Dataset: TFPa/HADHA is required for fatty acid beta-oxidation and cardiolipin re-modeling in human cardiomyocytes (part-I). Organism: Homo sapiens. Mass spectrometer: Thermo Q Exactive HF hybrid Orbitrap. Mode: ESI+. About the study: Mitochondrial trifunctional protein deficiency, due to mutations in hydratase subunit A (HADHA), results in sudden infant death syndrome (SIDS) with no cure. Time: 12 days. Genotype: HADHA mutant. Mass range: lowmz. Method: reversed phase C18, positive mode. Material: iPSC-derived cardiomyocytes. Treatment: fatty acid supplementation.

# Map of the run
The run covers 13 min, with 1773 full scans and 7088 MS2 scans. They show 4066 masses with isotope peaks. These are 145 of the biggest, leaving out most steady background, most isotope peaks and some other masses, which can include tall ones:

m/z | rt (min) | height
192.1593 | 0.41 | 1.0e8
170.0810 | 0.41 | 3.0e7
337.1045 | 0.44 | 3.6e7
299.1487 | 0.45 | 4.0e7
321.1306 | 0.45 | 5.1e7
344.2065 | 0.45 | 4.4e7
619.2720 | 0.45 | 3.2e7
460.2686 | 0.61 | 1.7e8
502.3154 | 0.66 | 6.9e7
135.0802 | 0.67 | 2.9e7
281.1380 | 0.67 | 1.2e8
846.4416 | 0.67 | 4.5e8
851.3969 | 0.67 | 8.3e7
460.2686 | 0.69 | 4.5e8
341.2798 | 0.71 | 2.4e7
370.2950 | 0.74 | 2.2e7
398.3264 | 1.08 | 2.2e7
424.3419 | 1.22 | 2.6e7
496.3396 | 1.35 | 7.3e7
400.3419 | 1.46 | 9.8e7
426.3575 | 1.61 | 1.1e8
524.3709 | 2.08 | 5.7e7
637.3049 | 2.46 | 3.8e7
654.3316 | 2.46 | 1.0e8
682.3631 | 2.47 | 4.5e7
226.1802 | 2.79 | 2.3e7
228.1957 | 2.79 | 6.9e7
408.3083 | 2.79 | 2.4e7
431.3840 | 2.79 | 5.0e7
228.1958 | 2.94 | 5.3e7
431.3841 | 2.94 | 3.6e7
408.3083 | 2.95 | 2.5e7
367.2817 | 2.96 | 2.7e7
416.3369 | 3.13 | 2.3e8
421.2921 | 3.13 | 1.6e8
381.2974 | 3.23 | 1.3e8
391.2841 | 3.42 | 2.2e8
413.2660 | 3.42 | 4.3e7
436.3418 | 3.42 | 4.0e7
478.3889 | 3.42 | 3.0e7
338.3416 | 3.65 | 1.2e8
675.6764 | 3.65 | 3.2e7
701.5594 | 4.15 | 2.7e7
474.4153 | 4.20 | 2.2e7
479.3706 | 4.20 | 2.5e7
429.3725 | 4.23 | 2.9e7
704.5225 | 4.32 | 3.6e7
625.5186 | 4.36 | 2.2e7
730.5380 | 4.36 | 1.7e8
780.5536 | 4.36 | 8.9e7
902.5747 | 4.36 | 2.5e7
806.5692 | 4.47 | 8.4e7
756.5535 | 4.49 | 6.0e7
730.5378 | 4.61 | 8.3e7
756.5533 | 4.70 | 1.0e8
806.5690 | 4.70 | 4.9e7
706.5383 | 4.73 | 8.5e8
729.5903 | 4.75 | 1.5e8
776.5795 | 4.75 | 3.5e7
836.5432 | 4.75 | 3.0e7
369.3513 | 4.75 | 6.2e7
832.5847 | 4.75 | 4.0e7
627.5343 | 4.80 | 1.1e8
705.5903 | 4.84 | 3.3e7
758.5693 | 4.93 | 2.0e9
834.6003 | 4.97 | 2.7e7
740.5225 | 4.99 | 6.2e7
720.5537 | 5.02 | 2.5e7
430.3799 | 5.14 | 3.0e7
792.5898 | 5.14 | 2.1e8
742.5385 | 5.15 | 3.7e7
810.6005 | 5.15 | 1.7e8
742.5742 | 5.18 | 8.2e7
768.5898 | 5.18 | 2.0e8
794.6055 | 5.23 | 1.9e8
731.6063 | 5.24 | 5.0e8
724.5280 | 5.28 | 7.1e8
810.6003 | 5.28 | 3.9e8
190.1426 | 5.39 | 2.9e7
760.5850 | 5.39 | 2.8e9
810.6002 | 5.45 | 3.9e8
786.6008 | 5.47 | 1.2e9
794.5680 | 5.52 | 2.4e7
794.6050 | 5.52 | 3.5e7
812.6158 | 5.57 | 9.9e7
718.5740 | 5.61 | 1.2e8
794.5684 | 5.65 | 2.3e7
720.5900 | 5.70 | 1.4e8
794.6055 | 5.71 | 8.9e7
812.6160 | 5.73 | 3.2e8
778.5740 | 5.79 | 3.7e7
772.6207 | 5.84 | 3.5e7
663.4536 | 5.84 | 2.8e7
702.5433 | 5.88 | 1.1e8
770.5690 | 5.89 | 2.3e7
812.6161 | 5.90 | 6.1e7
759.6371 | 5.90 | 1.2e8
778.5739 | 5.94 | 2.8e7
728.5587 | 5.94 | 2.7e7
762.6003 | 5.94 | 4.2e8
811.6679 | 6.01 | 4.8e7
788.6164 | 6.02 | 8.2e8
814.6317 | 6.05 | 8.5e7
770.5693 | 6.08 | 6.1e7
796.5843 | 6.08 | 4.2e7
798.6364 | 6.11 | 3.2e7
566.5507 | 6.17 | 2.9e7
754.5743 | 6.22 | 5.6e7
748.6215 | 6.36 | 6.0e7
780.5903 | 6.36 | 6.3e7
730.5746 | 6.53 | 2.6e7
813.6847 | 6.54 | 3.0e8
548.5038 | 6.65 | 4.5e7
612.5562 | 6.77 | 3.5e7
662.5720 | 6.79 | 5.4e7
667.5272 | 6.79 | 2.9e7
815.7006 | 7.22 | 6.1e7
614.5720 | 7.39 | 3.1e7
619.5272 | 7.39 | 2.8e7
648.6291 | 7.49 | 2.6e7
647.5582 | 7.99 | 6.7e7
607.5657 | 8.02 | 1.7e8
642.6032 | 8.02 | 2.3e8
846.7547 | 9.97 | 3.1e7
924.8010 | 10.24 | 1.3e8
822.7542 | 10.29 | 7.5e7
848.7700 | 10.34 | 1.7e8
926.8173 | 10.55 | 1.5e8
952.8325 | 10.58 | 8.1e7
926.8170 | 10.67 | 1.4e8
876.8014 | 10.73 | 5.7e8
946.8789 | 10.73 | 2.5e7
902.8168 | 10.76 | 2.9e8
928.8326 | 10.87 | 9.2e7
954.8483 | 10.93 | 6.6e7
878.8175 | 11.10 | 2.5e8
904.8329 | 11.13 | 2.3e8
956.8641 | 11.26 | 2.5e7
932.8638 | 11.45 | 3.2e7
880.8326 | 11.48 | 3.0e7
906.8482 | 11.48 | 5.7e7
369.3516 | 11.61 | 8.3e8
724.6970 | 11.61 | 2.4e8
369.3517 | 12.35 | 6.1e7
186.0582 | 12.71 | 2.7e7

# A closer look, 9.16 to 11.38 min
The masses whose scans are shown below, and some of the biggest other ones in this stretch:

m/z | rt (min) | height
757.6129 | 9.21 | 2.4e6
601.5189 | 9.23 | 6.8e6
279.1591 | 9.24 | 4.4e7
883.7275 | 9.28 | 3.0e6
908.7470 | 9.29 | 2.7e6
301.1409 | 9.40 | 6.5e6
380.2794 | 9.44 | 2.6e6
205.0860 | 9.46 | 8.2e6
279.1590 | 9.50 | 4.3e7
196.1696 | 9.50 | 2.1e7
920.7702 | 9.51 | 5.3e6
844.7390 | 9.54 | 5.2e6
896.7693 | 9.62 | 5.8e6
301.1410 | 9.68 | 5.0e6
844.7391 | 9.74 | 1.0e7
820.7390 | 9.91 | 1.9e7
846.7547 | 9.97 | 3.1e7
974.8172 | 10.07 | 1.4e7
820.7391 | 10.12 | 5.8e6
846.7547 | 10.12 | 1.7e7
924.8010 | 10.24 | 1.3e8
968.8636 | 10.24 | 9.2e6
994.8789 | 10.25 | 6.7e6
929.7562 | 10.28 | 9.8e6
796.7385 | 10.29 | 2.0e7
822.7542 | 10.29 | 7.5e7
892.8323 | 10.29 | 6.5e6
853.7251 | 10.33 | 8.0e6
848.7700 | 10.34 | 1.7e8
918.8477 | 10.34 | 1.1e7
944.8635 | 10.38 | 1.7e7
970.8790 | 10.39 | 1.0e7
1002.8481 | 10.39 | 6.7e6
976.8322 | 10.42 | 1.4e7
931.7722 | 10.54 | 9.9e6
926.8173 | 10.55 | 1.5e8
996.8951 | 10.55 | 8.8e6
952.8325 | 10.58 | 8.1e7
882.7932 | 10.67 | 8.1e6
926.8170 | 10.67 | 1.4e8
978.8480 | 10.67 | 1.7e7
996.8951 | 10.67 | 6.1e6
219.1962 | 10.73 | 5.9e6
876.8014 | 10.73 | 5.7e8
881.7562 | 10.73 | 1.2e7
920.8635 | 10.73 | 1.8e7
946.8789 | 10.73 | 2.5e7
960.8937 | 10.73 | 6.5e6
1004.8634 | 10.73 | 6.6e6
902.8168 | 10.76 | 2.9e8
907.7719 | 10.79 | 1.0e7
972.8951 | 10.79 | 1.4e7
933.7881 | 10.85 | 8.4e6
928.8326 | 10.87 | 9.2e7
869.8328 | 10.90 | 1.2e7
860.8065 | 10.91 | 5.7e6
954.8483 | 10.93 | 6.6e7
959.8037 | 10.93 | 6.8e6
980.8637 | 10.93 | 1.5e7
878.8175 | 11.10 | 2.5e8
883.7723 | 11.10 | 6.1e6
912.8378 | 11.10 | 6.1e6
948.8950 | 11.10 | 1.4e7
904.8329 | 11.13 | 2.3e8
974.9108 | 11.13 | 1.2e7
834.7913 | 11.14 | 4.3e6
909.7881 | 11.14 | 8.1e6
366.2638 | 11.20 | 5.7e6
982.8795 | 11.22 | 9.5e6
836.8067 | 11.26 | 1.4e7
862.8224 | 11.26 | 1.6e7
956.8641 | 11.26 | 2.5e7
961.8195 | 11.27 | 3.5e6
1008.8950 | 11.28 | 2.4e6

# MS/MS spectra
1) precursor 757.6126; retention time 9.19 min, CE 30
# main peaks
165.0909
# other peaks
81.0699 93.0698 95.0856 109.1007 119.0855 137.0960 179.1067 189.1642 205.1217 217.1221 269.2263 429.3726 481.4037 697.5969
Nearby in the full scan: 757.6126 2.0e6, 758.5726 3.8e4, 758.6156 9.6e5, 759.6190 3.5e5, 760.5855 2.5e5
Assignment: Ranked ion formulas (unconfirmed): C51H81O4+, score 0.82. Top candidate: [M+H]+ of C51H80O4. Assuming C51H81O4+: fragment formulas: 481.4037 C33H53O2+, 269.2263 C20H29+, 165.0909 C10H13O2+. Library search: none.

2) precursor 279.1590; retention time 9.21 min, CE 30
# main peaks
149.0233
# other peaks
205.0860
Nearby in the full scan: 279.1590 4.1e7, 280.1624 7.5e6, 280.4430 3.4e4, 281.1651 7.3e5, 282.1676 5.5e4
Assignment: [M+H]+ of C16H22O4; a weak lead is Dibutyl phthalate, CCCCOC(=O)c1ccccc1C(=O)OCCCC or something close to it. (p = 0.57).
Peak assignments: 149.0233 = C8H5O3+
Structure candidates for C16H22O4 [M+H]+, most likely first: Dibutyl phthalate, CCCCOC(=O)c1ccccc1C(=O)OCCCC: 44%; Diisobutyl phthalate, CC(C)COC(=O)c1ccccc1C(=O)OCC(C)C: 5%; Octyl hydrogen phthalate, CCCCCCCCOC(=O)c1ccccc1C(=O)O: 4%; other: 47%

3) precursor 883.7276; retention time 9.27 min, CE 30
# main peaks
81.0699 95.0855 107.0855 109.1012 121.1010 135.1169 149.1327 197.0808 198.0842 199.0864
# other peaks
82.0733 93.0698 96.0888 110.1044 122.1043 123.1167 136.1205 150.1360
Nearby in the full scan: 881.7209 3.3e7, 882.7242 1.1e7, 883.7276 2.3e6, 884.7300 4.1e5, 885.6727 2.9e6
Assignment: Fragments with one fitting formula: 149.1327 C11H17+, 135.1169 C10H15+, 123.1167 C9H15+, 121.1010 C9H13+, 109.1012 C8H13+, 107.0855 C8H11+, 95.0855 C7H11+, 93.0698 C7H9+, 81.0699 C6H9+. No confident formula. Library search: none.

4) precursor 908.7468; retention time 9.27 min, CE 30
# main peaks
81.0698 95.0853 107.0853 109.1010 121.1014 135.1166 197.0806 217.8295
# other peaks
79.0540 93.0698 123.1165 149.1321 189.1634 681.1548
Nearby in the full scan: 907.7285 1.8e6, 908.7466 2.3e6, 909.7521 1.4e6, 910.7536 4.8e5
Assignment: Fragments with one fitting formula: 149.1321 C11H17+, 135.1166 C10H15+, 123.1165 C9H15+, 121.1014 C9H13+, 109.1010 C8H13+, 107.0853 C8H11+, 95.0853 C7H11+, 93.0698 C7H9+, 81.0698 C6H9+. No confident formula. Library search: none.

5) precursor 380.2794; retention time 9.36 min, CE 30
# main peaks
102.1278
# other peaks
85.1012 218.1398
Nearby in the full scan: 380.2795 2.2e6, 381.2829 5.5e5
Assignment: Ion formula C22H38NO4+; adduct and structure open. (p = 0.95).
Peak assignments: 85.1012 = C6H13+; 102.1278 = C6H16N+

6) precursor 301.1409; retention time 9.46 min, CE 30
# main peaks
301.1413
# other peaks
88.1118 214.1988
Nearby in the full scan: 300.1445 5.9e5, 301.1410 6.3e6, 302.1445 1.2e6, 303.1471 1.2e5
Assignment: Ion formula C16H22NaO4+; adduct and structure open. Another ion of the same compound would help confirm this.

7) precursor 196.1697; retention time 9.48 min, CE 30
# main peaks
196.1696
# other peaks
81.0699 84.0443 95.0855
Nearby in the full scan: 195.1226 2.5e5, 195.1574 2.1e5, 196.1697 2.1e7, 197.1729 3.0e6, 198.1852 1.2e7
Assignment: Ion formula C12H22NO+; adduct and structure open. (p = 1.00).
Peak assignments: 81.0699 = C6H9+; 84.0443 = C4H6NO+; 95.0855 = C7H11+; 196.1696 = C12H22NO+ precursor

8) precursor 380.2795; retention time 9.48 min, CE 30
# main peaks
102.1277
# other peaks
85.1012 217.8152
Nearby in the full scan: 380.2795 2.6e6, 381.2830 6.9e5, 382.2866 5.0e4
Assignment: Ion formula C22H38NO4+; adduct and structure open. (p = 0.93).
Peak assignments: 85.1012 = C6H13+; 102.1277 = C6H16N+

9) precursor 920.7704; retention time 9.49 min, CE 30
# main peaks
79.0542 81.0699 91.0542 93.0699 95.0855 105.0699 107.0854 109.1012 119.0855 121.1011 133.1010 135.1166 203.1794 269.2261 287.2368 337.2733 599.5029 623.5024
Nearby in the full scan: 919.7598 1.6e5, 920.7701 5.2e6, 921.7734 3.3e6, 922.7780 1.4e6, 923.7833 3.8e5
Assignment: triacylglycerol; TG 56:8; C59H98O6; [M+NH4]+.
Peak assignments: 79.0542 = C6H7+; 81.0699 = C6H9+; 91.0542 = C7H7+; 93.0699 = C7H9+; 95.0855 = C7H11+; 105.0699 = C8H9+; 107.0854 = C8H11+; 109.1012 = C8H13+; 119.0855 = C9H11+; 121.1011 = C9H13+; 133.1010 = C10H13+; 135.1166 = C10H15+; 203.1794 = C15H23+; 269.2261 = C20H29+; 287.2368 = C20H31O+; 337.2733 = C21H37O3+; 599.5029 = C39H67O4+; 623.5024 = C41H67O4+

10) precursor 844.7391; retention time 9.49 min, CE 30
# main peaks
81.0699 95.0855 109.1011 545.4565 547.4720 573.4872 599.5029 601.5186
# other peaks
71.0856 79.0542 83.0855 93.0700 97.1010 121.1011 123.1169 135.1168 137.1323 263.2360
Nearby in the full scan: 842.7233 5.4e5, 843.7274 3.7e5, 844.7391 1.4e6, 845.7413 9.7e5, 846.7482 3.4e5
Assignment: Lipid: TG 50:4 (C53H94O6, [M+NH4]+).
Peak assignments: 71.0856 = C5H11+; 79.0542 = C6H7+; 81.0699 = C6H9+; 83.0855 = C6H11+; 93.0700 = C7H9+; 95.0855 = C7H11+; 97.1010 = C7H13+; 109.1011 = C8H13+; 121.1011 = C9H13+; 123.1169 = C9H15+; 135.1168 = C10H15+; 137.1323 = C10H17+; 263.2360 = C18H31O+; 545.4565 = C35H61O4+; 547.4720 = C35H63O4+; 573.4872 = C37H65O4+; 599.5029 = C39H67O4+; 601.5186 = C39H69O4+

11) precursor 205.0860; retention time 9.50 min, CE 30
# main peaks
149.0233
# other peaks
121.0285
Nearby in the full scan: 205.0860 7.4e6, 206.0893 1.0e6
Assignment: Ion formula C12H13O3+; adduct and structure open. (p = 0.97).
Peak assignments: 149.0233 = C8H5O3+ (C4H8 lost)

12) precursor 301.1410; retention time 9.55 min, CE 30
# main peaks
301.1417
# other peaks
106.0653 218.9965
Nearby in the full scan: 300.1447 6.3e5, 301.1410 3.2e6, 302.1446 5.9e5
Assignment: Ion formula C16H22NaO4+; adduct and structure open. Another ion of the same compound would help confirm this.

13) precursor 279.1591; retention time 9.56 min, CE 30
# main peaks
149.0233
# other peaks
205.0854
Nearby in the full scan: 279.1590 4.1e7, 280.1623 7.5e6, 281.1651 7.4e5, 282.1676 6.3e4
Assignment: [M+H]+ of C16H22O4; a weak lead is Dibutyl phthalate, CCCCOC(=O)c1ccccc1C(=O)OCCCC or something close to it. (p = 0.59).
Peak assignments: 149.0233 = C8H5O3+
Structure candidates for C16H22O4 [M+H]+, most likely first: Dibutyl phthalate, CCCCOC(=O)c1ccccc1C(=O)OCCCC: 44%; Diisobutyl phthalate, CC(C)COC(=O)c1ccccc1C(=O)OCC(C)C: 7%; Octyl hydrogen phthalate, CCCCCCCCOC(=O)c1ccccc1C(=O)O: 5%; other: 44%

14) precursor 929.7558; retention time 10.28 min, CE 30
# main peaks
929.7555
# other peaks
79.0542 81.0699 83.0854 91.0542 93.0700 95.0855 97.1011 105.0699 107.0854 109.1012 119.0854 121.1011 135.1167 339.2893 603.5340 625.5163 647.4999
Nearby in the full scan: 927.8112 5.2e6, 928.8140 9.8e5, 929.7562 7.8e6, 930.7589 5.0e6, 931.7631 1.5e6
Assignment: C59H102NaO6+; most likely C59H102O6 as [M+Na]+. No structure assigned. (p = 0.92). Class: Glycerolipids.
Peak assignments: 79.0542 = C6H7+; 81.0699 = C6H9+; 83.0854 = C6H11+; 91.0542 = C7H7+; 93.0700 = C7H9+; 95.0855 = C7H11+; 97.1011 = C7H13+; 105.0699 = C8H9+; 107.0854 = C8H11+; 109.1012 = C8H13+; 119.0854 = C9H11+; 121.1011 = C9H13+; 135.1167 = C10H15+; 339.2893 = C21H39O3+; 603.5340 = C39H71O4+; 625.5163 = C39H70NaO4+; 647.4999 = C41H68NaO4+; 929.7555 = C59H102NaO6+ precursor

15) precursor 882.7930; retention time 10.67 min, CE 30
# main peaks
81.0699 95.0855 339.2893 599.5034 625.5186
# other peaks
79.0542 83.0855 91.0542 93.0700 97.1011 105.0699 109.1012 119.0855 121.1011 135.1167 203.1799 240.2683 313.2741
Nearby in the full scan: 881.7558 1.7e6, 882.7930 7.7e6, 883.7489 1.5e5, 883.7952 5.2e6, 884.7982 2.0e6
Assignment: Best ion formula, uncertain: C57H104NO5+. (p = 0.55).
Peak assignments: 79.0542 = C6H7+; 81.0699 = C6H9+; 83.0855 = C6H11+; 91.0542 = C7H7+; 93.0700 = C7H9+; 95.0855 = C7H11+; 97.1011 = C7H13+; 105.0699 = C8H9+; 109.1012 = C8H13+; 119.0855 = C9H11+; 121.1011 = C9H13+; 135.1167 = C10H15+; 203.1799 = C15H23+; 240.2683 = C16H34N+; 313.2741 = C19H37O3+; 339.2893 = C21H39O3+; 599.5034 = C39H67O4+; 625.5186 = C41H69O4+

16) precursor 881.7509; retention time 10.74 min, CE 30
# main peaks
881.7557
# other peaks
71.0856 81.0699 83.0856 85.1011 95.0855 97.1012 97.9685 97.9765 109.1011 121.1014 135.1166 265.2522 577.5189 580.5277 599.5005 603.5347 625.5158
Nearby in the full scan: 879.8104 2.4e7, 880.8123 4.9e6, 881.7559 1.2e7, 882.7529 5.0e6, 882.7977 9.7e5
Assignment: Fragments with one fitting formula: 135.1166 C10H15+, 121.1014 C9H13+, 109.1011 C8H13+, 97.1012 C7H13+, 95.0855 C7H11+, 85.1011 C6H13+, 83.0856 C6H11+, 81.0699 C6H9+, 71.0856 C5H11+. No confident formula. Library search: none.

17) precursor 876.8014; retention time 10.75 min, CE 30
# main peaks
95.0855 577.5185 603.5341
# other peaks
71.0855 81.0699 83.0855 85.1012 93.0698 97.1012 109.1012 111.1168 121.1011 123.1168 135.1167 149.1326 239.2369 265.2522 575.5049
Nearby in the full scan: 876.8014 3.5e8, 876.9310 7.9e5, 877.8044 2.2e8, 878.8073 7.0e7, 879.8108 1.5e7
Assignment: Level 3: TG 52:2 | C55H102O6 | [M+NH4]+.
Peak assignments: 71.0855 = C5H11+; 81.0699 = C6H9+; 83.0855 = C6H11+; 85.1012 = C6H13+; 95.0855 = C7H11+; 97.1012 = C7H13+; 109.1012 = C8H13+; 121.1011 = C9H13+; 123.1168 = C9H15+; 135.1167 = C10H15+; 265.2522 = C18H33O+; 575.5049 = C37H67O4+; 577.5185 = C37H69O4+; 603.5341 = C39H71O4+

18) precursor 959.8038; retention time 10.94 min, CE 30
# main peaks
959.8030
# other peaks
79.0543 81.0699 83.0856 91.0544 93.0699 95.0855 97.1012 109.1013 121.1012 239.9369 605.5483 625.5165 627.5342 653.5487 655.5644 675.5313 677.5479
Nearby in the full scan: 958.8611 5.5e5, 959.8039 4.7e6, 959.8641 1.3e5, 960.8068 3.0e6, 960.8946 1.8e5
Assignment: Best ion formula, uncertain: C61H108NaO6+.
Peak assignments: 79.0543 = C6H7+; 81.0699 = C6H9+; 83.0856 = C6H11+; 91.0544 = C7H7+; 93.0699 = C7H9+; 95.0855 = C7H11+; 97.1012 = C7H13+; 109.1013 = C8H13+; 121.1012 = C9H13+; 605.5483 = C37H74NaO4+; 625.5165 = C39H70NaO4+; 627.5342 = C41H71O4+; 675.5313 = C43H72NaO4+; 677.5479 = C43H74NaO4+; 959.8030 = C61H108NaO6+ precursor

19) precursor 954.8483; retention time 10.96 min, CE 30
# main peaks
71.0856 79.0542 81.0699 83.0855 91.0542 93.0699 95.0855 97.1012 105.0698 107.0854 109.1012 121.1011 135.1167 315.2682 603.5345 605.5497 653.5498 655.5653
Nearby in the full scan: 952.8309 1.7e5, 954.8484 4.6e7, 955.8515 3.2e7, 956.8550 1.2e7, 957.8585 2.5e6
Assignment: triacylglycerol; TG 58:5; C61H108O6; [M+NH4]+.
Peak assignments: 71.0856 = C5H11+; 79.0542 = C6H7+; 81.0699 = C6H9+; 83.0855 = C6H11+; 91.0542 = C7H7+; 93.0699 = C7H9+; 95.0855 = C7H11+; 97.1012 = C7H13+; 105.0698 = C8H9+; 107.0854 = C8H11+; 109.1012 = C8H13+; 121.1011 = C9H13+; 135.1167 = C10H15+; 315.2682 = C22H35O+; 603.5345 = C39H71O4+; 605.5497 = C39H73O4+; 653.5498 = C43H73O4+; 655.5653 = C43H75O4+

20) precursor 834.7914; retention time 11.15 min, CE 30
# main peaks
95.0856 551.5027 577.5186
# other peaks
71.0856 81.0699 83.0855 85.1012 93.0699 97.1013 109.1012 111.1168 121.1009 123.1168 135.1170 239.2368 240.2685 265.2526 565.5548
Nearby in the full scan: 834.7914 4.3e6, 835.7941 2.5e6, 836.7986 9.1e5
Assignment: Best ion formula, uncertain: C53H104NO5+.
Peak assignments: 71.0856 = C5H11+; 81.0699 = C6H9+; 83.0855 = C6H11+; 85.1012 = C6H13+; 95.0856 = C7H11+; 97.1013 = C7H13+; 109.1012 = C8H13+; 121.1009 = C9H13+; 239.2368 = C16H31O+; 240.2685 = C16H34N+; 265.2526 = C18H33O+; 551.5027 = C35H67O4+; 577.5186 = C37H69O4+

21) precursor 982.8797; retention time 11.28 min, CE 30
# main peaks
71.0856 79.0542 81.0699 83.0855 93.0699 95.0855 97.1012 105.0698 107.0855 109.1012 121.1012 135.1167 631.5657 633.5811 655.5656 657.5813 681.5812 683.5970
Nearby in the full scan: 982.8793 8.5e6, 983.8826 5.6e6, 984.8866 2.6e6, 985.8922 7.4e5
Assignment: [M+NH4]+ of TG 60:5, C63H112O6 (rule-based lipid annotation).
Peak assignments: 71.0856 = C5H11+; 79.0542 = C6H7+; 81.0699 = C6H9+; 83.0855 = C6H11+; 93.0699 = C7H9+; 95.0855 = C7H11+; 97.1012 = C7H13+; 105.0698 = C8H9+; 107.0855 = C8H11+; 109.1012 = C8H13+; 121.1012 = C9H13+; 135.1167 = C10H15+; 631.5657 = C41H75O4+; 633.5811 = C41H77O4+; 655.5656 = C43H75O4+; 657.5813 = C43H77O4+; 681.5812 = C45H77O4+; 683.5970 = C45H79O4+

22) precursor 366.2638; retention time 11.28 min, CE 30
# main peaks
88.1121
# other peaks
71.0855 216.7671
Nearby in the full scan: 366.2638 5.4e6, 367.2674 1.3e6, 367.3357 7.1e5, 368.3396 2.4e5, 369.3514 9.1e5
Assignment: Ion formula C21H36NO4+; adduct and structure open. (p = 0.91).
Peak assignments: 88.1121 = C5H14N+

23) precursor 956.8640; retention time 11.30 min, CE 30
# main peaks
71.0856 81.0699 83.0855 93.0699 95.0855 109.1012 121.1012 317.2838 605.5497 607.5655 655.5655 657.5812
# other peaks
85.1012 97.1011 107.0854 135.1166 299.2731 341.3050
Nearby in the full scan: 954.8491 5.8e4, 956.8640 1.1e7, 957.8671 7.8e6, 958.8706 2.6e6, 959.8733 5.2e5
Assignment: Lipid: TG 58:4 (C61H110O6, [M+NH4]+).
Peak assignments: 71.0856 = C5H11+; 81.0699 = C6H9+; 83.0855 = C6H11+; 85.1012 = C6H13+; 93.0699 = C7H9+; 95.0855 = C7H11+; 97.1011 = C7H13+; 107.0854 = C8H11+; 109.1012 = C8H13+; 121.1012 = C9H13+; 135.1166 = C10H15+; 299.2731 = C22H35+; 317.2838 = C22H37O+; 341.3050 = C21H41O3+; 605.5497 = C39H73O4+; 607.5655 = C39H75O4+; 655.5655 = C43H75O4+; 657.5812 = C43H77O4+

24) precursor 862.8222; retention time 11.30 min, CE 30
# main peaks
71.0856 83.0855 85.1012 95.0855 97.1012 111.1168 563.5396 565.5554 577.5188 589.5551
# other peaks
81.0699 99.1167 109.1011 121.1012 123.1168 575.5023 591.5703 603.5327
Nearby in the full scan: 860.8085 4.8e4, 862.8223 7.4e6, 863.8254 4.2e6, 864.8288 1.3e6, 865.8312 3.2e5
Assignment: C55H108NO5+; most likely C55H104O5 as [M+NH4]+. No structure assigned. (p = 0.95).
Peak assignments: 71.0856 = C5H11+; 81.0699 = C6H9+; 83.0855 = C6H11+; 85.1012 = C6H13+; 95.0855 = C7H11+; 97.1012 = C7H13+; 99.1167 = C7H15+; 109.1011 = C8H13+; 111.1168 = C8H15+; 121.1012 = C9H13+; 123.1168 = C9H15+; 563.5396 = C37H71O3+; 565.5554 = C37H73O3+; 577.5188 = C37H69O4+; 589.5551 = C39H73O3+; 591.5703 = C39H75O3+

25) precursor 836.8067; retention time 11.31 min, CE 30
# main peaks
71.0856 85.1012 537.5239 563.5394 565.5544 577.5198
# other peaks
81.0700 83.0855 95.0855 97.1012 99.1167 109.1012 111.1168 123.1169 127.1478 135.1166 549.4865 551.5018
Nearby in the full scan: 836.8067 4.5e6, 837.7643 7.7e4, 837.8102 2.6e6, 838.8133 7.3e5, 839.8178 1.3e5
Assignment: C53H106NO5+; most likely C53H102O5 as [M+NH4]+. No structure assigned. (p = 0.99).
Peak assignments: 71.0856 = C5H11+; 81.0700 = C6H9+; 83.0855 = C6H11+; 85.1012 = C6H13+; 95.0855 = C7H11+; 97.1012 = C7H13+; 99.1167 = C7H15+; 109.1012 = C8H13+; 111.1168 = C8H15+; 537.5239 = C35H69O3+; 563.5394 = C37H71O3+; 565.5544 = C37H73O3+

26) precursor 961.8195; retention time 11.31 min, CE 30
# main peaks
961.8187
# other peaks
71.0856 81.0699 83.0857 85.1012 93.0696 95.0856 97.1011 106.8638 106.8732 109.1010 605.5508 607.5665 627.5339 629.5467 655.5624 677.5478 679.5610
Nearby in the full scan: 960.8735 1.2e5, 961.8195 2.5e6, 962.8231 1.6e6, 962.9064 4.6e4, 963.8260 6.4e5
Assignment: Appears at about the same time as scan 23, and together they fit one molecule, C61H110O6, as [M+NH4]+ there and [M+Na]+ here. The ion is then C61H110NaO6+.
Peak assignments: 71.0856 = C5H11+; 81.0699 = C6H9+; 83.0857 = C6H11+; 85.1012 = C6H13+; 93.0696 = C7H9+; 95.0856 = C7H11+; 97.1011 = C7H13+; 109.1010 = C8H13+; 605.5508 = C39H73O4+; 607.5665 = C39H75O4+; 629.5467 = C39H74NaO4+; 655.5624 = C41H76NaO4+; 677.5478 = C43H74NaO4+; 961.8187 = C61H110NaO6+ precursor

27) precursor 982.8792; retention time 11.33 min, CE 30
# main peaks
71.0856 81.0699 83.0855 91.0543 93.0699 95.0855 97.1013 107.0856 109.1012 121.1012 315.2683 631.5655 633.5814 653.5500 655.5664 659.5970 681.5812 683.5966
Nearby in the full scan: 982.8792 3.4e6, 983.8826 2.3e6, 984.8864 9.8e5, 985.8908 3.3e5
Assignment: Ion formula C63H116NO6+; adduct and structure open. (p = 1.00).
Peak assignments: 71.0856 = C5H11+; 81.0699 = C6H9+; 83.0855 = C6H11+; 91.0543 = C7H7+; 93.0699 = C7H9+; 95.0855 = C7H11+; 97.1013 = C7H13+; 107.0856 = C8H11+; 109.1012 = C8H13+; 121.1012 = C9H13+; 315.2683 = C22H35O+; 631.5655 = C41H75O4+; 633.5814 = C41H77O4+; 653.5500 = C43H73O4+; 655.5664 = C43H75O4+; 659.5970 = C43H79O4+; 681.5812 = C45H77O4+; 683.5966 = C45H79O4+

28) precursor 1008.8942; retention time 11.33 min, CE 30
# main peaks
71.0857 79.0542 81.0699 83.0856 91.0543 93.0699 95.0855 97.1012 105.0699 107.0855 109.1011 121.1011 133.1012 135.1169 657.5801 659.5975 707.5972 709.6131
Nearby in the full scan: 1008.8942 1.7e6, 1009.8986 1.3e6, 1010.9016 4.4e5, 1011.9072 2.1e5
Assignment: Ion formula C65H118NO6+; adduct and structure open. (p = 0.99). Class: Glycerolipids.
Peak assignments: 71.0857 = C5H11+; 79.0542 = C6H7+; 81.0699 = C6H9+; 83.0856 = C6H11+; 91.0543 = C7H7+; 93.0699 = C7H9+; 95.0855 = C7H11+; 97.1012 = C7H13+; 105.0699 = C8H9+; 107.0855 = C8H11+; 109.1011 = C8H13+; 121.1011 = C9H13+; 133.1012 = C10H13+; 135.1169 = C10H15+; 657.5801 = C43H77O4+; 659.5975 = C43H79O4+; 707.5972 = C47H79O4+; 709.6131 = C47H81O4+

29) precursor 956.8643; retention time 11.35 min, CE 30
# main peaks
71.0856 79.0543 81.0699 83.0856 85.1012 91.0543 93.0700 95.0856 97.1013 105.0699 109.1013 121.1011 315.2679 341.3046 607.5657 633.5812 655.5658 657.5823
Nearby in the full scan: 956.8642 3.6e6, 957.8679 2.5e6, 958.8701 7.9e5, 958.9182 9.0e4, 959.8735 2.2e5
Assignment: Level 3: TG 58:4 | C61H110O6 | [M+NH4]+.
Peak assignments: 71.0856 = C5H11+; 79.0543 = C6H7+; 81.0699 = C6H9+; 83.0856 = C6H11+; 85.1012 = C6H13+; 91.0543 = C7H7+; 93.0700 = C7H9+; 95.0856 = C7H11+; 97.1013 = C7H13+; 105.0699 = C8H9+; 109.1013 = C8H13+; 121.1011 = C9H13+; 315.2679 = C22H35O+; 341.3046 = C21H41O3+; 607.5657 = C39H75O4+; 633.5812 = C41H77O4+; 655.5658 = C43H75O4+; 657.5823 = C43H77O4+

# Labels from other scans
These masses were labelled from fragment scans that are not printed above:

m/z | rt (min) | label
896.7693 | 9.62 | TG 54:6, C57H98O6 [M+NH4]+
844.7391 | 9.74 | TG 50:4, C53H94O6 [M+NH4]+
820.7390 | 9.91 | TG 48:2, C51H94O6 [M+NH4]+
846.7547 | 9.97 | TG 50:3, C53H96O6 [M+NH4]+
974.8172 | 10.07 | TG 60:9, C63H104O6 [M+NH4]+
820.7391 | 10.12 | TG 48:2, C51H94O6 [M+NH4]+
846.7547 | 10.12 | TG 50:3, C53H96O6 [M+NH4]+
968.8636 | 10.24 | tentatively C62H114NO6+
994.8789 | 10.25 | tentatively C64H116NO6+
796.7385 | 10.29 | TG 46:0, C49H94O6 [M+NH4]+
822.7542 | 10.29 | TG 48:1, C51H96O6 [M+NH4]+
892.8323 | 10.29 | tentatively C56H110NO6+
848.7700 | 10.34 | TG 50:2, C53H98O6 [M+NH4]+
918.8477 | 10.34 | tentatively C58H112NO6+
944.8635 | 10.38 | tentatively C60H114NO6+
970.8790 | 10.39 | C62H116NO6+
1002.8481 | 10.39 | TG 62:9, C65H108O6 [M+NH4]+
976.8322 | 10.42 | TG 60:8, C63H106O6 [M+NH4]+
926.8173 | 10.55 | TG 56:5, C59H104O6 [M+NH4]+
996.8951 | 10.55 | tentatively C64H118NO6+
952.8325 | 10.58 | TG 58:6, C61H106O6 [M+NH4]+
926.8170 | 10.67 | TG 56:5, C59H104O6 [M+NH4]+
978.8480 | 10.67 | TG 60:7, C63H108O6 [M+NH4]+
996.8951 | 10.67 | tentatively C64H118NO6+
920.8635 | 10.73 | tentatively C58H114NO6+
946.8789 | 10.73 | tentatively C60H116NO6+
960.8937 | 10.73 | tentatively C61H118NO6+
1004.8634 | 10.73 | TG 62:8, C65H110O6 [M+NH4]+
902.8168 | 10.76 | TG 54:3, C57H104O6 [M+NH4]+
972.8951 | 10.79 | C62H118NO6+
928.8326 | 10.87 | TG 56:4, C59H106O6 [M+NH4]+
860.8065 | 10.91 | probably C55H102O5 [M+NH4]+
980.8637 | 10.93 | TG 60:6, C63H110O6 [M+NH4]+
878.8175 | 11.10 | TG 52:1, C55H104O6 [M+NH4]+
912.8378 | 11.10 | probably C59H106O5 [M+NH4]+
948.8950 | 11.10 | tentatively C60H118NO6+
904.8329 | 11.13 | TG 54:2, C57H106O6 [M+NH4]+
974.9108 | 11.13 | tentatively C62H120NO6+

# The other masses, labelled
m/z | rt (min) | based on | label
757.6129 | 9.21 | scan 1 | unknown
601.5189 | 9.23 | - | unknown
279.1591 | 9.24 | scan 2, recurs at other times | tentatively Dibutyl phthalate or an isomer, C16H22O4 [M+H]+, usually a lab contaminant (perhaps background, or a peak's tail)
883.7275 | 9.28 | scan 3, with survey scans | probably an isotope peak of 880.7180
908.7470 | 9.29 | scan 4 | unknown
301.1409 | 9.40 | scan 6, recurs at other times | probably C16H22NaO4+ (perhaps background, or a peak's tail)
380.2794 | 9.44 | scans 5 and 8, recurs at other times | C22H38NO4+ (perhaps background, or a peak's tail)
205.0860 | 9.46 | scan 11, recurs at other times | C12H13O3+ (perhaps background, or a peak's tail)
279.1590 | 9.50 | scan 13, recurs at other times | tentatively Dibutyl phthalate or an isomer, C16H22O4 [M+H]+, usually a lab contaminant (perhaps background, or a peak's tail)
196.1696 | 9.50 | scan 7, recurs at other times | C12H22NO+ (perhaps background, or a peak's tail)
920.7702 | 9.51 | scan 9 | TG 56:8, C59H98O6 [M+NH4]+
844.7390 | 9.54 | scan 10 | TG 50:4, C53H94O6 [M+NH4]+
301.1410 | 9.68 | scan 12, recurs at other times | probably C16H22NaO4+ (perhaps background, or a peak's tail)
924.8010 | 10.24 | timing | probably [M+NH4]+ of the molecule that gives 929.7562 (C59H102O6)
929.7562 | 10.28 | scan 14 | probably C59H102O6 [M+Na]+
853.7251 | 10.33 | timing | probably [M+Na]+ of the molecule that gives 848.7700 (TG 50:2)
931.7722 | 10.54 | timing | probably [M+Na]+ of the molecule that gives 926.8173 (TG 56:5)
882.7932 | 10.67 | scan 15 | tentatively C57H104NO5+
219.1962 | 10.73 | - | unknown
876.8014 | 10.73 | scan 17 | TG 52:2, C55H102O6 [M+NH4]+
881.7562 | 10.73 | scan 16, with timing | probably [M+Na]+ of the molecule that gives 876.8014 (TG 52:2)
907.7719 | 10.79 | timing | probably [M+Na]+ of the molecule that gives 902.8168 (TG 54:3)
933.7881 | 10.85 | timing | probably [M+Na]+ of the molecule that gives 928.8326 (TG 56:4)
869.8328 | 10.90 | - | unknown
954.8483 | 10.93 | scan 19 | TG 58:5, C61H108O6 [M+NH4]+
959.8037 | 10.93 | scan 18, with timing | probably [M+Na]+ of the molecule that gives 954.8483 (TG 58:5)
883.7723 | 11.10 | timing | probably [M+Na]+ of the molecule that gives 878.8175 (TG 52:1)
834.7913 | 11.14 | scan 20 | tentatively C53H104NO5+
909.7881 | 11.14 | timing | probably [M+Na]+ of the molecule that gives 904.8329 (TG 54:2)
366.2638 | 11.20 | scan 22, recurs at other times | C21H36NO4+ (perhaps background, or a peak's tail)
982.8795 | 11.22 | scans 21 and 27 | TG 60:5, C63H112O6 [M+NH4]+
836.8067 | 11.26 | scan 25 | probably C53H102O5 [M+NH4]+
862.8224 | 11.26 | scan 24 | probably C55H104O5 [M+NH4]+
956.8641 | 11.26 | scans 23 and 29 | TG 58:4, C61H110O6 [M+NH4]+
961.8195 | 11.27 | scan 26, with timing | probably [M+Na]+ of the molecule that gives 956.8641 (TG 58:4)
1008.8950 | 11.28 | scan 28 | C65H118NO6+

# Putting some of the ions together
- At 10.28 min, 2 masses probably come from one molecule, C59H102O6: 929.7562 [M+Na]+ and 924.8010 [M+NH4]+.
- At 10.34 min, 2 masses probably come from one molecule, TG 50:2 (C53H98O6): 848.7700 [M+NH4]+ and 853.7251 [M+Na]+.
- At 10.55 min, 2 masses probably come from one molecule, TG 56:5 (C59H104O6): 926.8173 [M+NH4]+ and 931.7722 [M+Na]+.
- At 10.73 min, 2 masses probably come from one molecule, TG 52:2 (C55H102O6): 876.8014 [M+NH4]+ and 881.7562 [M+Na]+.
- At 10.76 min, 2 masses probably come from one molecule, TG 54:3 (C57H104O6): 902.8168 [M+NH4]+ and 907.7719 [M+Na]+.
- At 10.87 min, 2 masses probably come from one molecule, TG 56:4 (C59H106O6): 928.8326 [M+NH4]+ and 933.7881 [M+Na]+.
- At 10.93 min, 2 masses probably come from one molecule, TG 58:5 (C61H108O6): 954.8483 [M+NH4]+ and 959.8037 [M+Na]+.
- At 11.10 min, 2 masses probably come from one molecule, TG 52:1 (C55H104O6): 878.8175 [M+NH4]+ and 883.7723 [M+Na]+.
- At 11.13 min, 2 masses probably come from one molecule, TG 54:2 (C57H106O6): 904.8329 [M+NH4]+ and 909.7881 [M+Na]+.
- At 11.26 min, 2 masses probably come from one molecule, TG 58:4 (C61H110O6): 956.8641 [M+NH4]+ and 961.8195 [M+Na]+.